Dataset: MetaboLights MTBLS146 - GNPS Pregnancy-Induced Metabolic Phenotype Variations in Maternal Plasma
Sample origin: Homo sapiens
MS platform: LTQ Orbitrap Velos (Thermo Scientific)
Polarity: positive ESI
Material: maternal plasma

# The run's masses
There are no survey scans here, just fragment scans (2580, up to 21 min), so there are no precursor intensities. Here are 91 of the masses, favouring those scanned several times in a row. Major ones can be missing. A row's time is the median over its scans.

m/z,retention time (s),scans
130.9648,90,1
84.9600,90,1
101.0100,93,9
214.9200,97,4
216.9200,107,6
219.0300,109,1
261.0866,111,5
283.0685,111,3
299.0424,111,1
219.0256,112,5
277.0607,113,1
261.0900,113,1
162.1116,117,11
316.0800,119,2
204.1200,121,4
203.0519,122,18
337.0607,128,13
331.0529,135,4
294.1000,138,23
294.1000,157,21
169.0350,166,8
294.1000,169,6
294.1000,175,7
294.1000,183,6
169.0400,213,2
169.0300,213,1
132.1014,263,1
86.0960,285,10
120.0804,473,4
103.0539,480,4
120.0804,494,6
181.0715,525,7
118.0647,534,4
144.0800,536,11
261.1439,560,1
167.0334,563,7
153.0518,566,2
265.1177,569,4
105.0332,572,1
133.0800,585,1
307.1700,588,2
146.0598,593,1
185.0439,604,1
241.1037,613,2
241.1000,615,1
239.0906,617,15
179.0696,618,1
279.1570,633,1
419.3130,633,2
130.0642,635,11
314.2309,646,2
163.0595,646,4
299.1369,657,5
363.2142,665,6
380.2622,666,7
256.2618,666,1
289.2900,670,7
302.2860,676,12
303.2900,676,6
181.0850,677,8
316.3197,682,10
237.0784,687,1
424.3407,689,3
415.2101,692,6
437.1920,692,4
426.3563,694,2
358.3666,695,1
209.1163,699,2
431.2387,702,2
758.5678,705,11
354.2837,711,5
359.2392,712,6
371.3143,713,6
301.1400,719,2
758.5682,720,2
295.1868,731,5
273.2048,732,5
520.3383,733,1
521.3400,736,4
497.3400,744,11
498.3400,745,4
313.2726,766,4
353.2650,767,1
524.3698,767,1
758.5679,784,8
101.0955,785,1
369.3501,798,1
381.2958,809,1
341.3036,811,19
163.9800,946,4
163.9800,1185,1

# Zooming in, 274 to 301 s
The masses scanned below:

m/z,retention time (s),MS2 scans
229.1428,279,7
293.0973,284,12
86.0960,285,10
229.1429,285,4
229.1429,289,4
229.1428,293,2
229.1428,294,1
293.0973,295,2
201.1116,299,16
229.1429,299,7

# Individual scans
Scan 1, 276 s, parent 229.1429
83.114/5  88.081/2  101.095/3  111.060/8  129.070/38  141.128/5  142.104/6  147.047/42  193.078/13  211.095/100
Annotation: Best ion formula, uncertain: C12H21O4+. A better scan would help confirm this. Much of the strong signal is not assigned to this ion.

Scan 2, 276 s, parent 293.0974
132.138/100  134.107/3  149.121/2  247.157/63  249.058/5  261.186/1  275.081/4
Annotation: Best ion formula, uncertain: C10H17N2O8+. This ion alone may not settle the call. Much of the strong signal is not assigned to this ion.

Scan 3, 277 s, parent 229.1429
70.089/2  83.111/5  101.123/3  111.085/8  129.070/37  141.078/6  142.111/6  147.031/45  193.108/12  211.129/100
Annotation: Best ion formula, uncertain: C12H21O4+. A better scan would help confirm this.

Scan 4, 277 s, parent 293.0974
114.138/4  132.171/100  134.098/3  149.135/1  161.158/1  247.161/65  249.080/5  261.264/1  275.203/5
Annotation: Best ion formula, uncertain: C10H17N2O8+. This ion alone may not settle the call. Much of the strong signal is not assigned to this ion.

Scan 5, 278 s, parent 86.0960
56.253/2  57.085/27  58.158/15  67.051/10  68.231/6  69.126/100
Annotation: Best ion formula, uncertain: C5H12N+. A better scan would help confirm this. Much of the strong signal is not assigned to this ion.

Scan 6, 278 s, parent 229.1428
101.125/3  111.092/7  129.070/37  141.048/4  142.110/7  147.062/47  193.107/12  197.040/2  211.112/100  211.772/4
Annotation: Composition C12H21O4+; not identified further. A better scan would help confirm this. Much of the strong signal is not assigned to this ion.

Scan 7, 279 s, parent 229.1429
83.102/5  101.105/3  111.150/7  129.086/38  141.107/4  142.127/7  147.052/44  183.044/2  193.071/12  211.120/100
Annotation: Best ion formula, uncertain: C12H21O4+. A better scan would help confirm this. Much of the strong signal is not assigned to this ion.

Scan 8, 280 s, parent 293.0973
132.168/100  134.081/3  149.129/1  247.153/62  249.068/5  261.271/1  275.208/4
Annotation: Best ion formula, uncertain: C10H17N2O8+. This ion alone may not settle the call. Much of the strong signal is not assigned to this ion.

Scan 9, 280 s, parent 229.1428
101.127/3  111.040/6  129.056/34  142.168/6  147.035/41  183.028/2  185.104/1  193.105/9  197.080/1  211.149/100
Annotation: Best ion formula, uncertain: C12H21O4+. A better scan would help confirm this. Much of the strong signal is not assigned to this ion.

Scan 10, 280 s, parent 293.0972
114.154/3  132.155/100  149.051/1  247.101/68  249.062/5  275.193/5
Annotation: Best ion formula, uncertain: C10H17N2O8+. This ion alone may not settle the call. Much of the strong signal is not assigned to this ion.

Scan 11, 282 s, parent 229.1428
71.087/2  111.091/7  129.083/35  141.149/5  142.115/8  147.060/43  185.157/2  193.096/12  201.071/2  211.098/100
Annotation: Best ion formula, uncertain: C12H21O4+. A better scan would help confirm this. Much of the strong signal is not assigned to this ion.

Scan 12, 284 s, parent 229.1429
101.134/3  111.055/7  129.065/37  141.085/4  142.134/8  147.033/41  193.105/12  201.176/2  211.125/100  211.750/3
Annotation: Best ion formula, uncertain: C12H21O4+. A better scan would help confirm this. Much of the strong signal is not assigned to this ion.

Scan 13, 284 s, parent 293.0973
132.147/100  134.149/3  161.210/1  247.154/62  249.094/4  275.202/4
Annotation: Best ion formula, uncertain: C10H17N2O8+. This ion alone may not settle the call. Much of the strong signal is not assigned to this ion.

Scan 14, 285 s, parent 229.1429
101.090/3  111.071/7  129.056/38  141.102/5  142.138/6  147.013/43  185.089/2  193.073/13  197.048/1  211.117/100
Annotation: Best ion formula, uncertain: C12H21O4+. A better scan would help confirm this. Much of the strong signal is not assigned to this ion.

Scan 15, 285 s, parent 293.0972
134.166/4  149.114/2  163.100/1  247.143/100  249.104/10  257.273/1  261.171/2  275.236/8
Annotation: Best ion formula, uncertain: C10H17N2O8+. This ion alone may not settle the call. Much of the strong signal is not assigned to this ion.

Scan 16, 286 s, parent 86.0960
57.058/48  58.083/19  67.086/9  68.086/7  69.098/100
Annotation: Best ion formula, uncertain: C5H12N+. A better scan would help confirm this. Much of the strong signal is not assigned to this ion.

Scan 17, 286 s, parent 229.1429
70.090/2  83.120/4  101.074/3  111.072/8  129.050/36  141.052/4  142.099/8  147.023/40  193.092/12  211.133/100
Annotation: Likely formula C12H20O4 ([M+H]+, ion C12H21O4+). A better scan would help confirm this. (p = 0.72).
Assigned peaks: 211.133 C12H19O3+ loss of H2O

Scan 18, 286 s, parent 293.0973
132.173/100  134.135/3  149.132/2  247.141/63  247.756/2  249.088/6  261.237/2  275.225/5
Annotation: Best ion formula, uncertain: C10H17N2O8+. This ion alone may not settle the call. Much of the strong signal is not assigned to this ion.

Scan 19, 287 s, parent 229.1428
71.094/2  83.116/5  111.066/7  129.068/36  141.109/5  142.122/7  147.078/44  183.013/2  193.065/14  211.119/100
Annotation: Best ion formula, uncertain: C12H21O4+. A better scan would help confirm this. Much of the strong signal is not assigned to this ion.

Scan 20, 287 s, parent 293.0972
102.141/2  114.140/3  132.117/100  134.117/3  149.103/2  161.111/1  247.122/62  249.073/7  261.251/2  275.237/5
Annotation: Best ion formula, uncertain: C10H17N2O8+. This ion alone may not settle the call. Much of the strong signal is not assigned to this ion.

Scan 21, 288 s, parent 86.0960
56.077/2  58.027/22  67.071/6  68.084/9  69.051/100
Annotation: Best ion formula, uncertain: C5H12N+. A better scan would help confirm this. Much of the strong signal is not assigned to this ion.

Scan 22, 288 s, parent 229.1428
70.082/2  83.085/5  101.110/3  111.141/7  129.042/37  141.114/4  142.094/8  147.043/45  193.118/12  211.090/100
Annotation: Best ion formula, uncertain: C12H21O4+. A better scan would help confirm this. Much of the strong signal is not assigned to this ion.

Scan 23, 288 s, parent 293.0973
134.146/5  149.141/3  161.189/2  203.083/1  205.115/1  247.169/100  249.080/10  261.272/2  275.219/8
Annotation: Best ion formula, uncertain: C10H17N2O8+. This ion alone may not settle the call. Much of the strong signal is not assigned to this ion.

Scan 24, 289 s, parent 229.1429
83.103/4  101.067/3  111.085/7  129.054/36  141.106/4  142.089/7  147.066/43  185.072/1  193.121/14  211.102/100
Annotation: Best ion formula, uncertain: C12H21O4+. A better scan would help confirm this. Much of the strong signal is not assigned to this ion.

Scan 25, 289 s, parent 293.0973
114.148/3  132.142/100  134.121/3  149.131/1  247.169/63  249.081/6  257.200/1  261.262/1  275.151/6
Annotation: Best ion formula, uncertain: C10H17N2O8+. This ion alone may not settle the call. Much of the strong signal is not assigned to this ion.

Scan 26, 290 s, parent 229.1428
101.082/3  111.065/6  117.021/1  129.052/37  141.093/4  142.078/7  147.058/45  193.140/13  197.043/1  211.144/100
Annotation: Best ion formula, uncertain: C12H21O4+. A better scan would help confirm this. Much of the strong signal is not assigned to this ion.

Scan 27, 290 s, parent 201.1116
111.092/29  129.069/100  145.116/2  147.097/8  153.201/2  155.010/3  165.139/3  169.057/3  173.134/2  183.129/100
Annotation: Best ion formula, uncertain: C10H17O4+. A better scan would help confirm this. Much of the strong signal is not assigned to this ion.

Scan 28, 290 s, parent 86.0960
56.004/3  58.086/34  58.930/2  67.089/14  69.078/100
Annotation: Best ion formula, uncertain: C5H12N+. A better scan would help confirm this. Much of the strong signal is not assigned to this ion.

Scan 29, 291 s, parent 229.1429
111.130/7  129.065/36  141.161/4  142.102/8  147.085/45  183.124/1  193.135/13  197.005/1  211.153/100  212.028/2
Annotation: Best ion formula, uncertain: C12H21O4+. A better scan would help confirm this. Much of the strong signal is not assigned to this ion.

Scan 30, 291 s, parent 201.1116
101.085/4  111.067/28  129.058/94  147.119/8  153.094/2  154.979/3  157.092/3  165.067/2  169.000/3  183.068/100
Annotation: Best ion formula, uncertain: C10H17O4+. A better scan would help confirm this. Much of the strong signal is not assigned to this ion.

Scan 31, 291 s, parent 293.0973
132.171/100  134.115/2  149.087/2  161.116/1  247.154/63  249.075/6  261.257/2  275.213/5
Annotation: Best ion formula, uncertain: C10H17N2O8+. This ion alone may not settle the call. Much of the strong signal is not assigned to this ion.

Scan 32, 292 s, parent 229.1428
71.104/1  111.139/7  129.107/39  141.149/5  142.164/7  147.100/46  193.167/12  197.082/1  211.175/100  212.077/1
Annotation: Best ion formula, uncertain: C12H21O4+. A better scan would help confirm this. Much of the strong signal is not assigned to this ion.

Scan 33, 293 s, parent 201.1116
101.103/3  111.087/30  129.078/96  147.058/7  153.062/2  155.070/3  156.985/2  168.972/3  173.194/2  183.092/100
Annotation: Best ion formula, uncertain: C10H17O4+. A better scan would help confirm this. Much of the strong signal is not assigned to this ion.

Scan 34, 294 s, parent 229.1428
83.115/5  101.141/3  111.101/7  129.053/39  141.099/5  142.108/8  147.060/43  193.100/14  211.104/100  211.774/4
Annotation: Composition C12H21O4+; not identified further. A better scan would help confirm this. Much of the strong signal is not assigned to this ion.

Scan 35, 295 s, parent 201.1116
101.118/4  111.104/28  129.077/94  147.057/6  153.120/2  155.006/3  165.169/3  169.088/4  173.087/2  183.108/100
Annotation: Best ion formula, uncertain: C10H17O4+. A better scan would help confirm this. Much of the strong signal is not assigned to this ion.

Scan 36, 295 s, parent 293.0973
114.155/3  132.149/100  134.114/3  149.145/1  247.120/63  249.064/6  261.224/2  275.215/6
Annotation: Best ion formula, uncertain: C10H17N2O8+. This ion alone may not settle the call. Much of the strong signal is not assigned to this ion.

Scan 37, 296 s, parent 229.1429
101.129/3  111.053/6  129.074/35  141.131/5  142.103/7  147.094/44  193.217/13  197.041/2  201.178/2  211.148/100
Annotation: Best ion formula, uncertain: C12H21O4+. A better scan would help confirm this. Much of the strong signal is not assigned to this ion.

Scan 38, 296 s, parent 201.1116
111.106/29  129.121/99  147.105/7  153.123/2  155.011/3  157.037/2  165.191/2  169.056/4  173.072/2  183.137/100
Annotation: Best ion formula, uncertain: C10H17O4+. A better scan would help confirm this. Much of the strong signal is not assigned to this ion.

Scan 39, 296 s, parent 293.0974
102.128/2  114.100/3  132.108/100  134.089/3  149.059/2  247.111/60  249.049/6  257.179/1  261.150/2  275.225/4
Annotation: Best ion formula, uncertain: C10H17N2O8+. This ion alone may not settle the call. Much of the strong signal is not assigned to this ion.

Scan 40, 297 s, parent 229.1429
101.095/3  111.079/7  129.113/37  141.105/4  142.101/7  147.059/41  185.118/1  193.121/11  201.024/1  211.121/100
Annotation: Composition C12H21O4+; not identified further. A better scan would help confirm this. Much of the strong signal is not assigned to this ion.

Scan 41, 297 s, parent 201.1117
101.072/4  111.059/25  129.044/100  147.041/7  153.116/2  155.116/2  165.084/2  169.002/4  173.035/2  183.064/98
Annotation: Best ion formula, uncertain: C10H17O4+. A better scan would help confirm this. Much of the strong signal is not assigned to this ion.

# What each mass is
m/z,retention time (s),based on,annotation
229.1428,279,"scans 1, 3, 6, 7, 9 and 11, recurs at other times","tentatively C12H21O4+ (the spectrum may be mixed) (perhaps background, or a peak's tail)"
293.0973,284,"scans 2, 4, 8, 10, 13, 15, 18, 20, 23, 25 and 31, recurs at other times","tentatively C10H17N2O8+ (the spectrum may be mixed) (perhaps background, or a peak's tail)"
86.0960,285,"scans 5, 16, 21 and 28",tentatively C5H12N+ (the spectrum may be mixed)
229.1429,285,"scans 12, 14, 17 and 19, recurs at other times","probably C12H20O4 [M+H]+ (perhaps background, or a peak's tail)"
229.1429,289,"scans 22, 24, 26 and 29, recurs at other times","tentatively C12H21O4+ (the spectrum may be mixed) (perhaps background, or a peak's tail)"
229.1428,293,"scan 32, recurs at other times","tentatively C12H21O4+ (the spectrum may be mixed) (perhaps background, or a peak's tail)"
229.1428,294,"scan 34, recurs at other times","probably C12H21O4+ (the spectrum may be mixed) (perhaps background, or a peak's tail)"
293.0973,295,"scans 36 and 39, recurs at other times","tentatively C10H17N2O8+ (the spectrum may be mixed) (perhaps background, or a peak's tail)"
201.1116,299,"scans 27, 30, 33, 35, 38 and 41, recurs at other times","tentatively C10H17O4+ (the spectrum may be mixed) (perhaps background, or a peak's tail)"
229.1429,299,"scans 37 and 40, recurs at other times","tentatively C12H21O4+ (the spectrum may be mixed) (perhaps background, or a peak's tail)"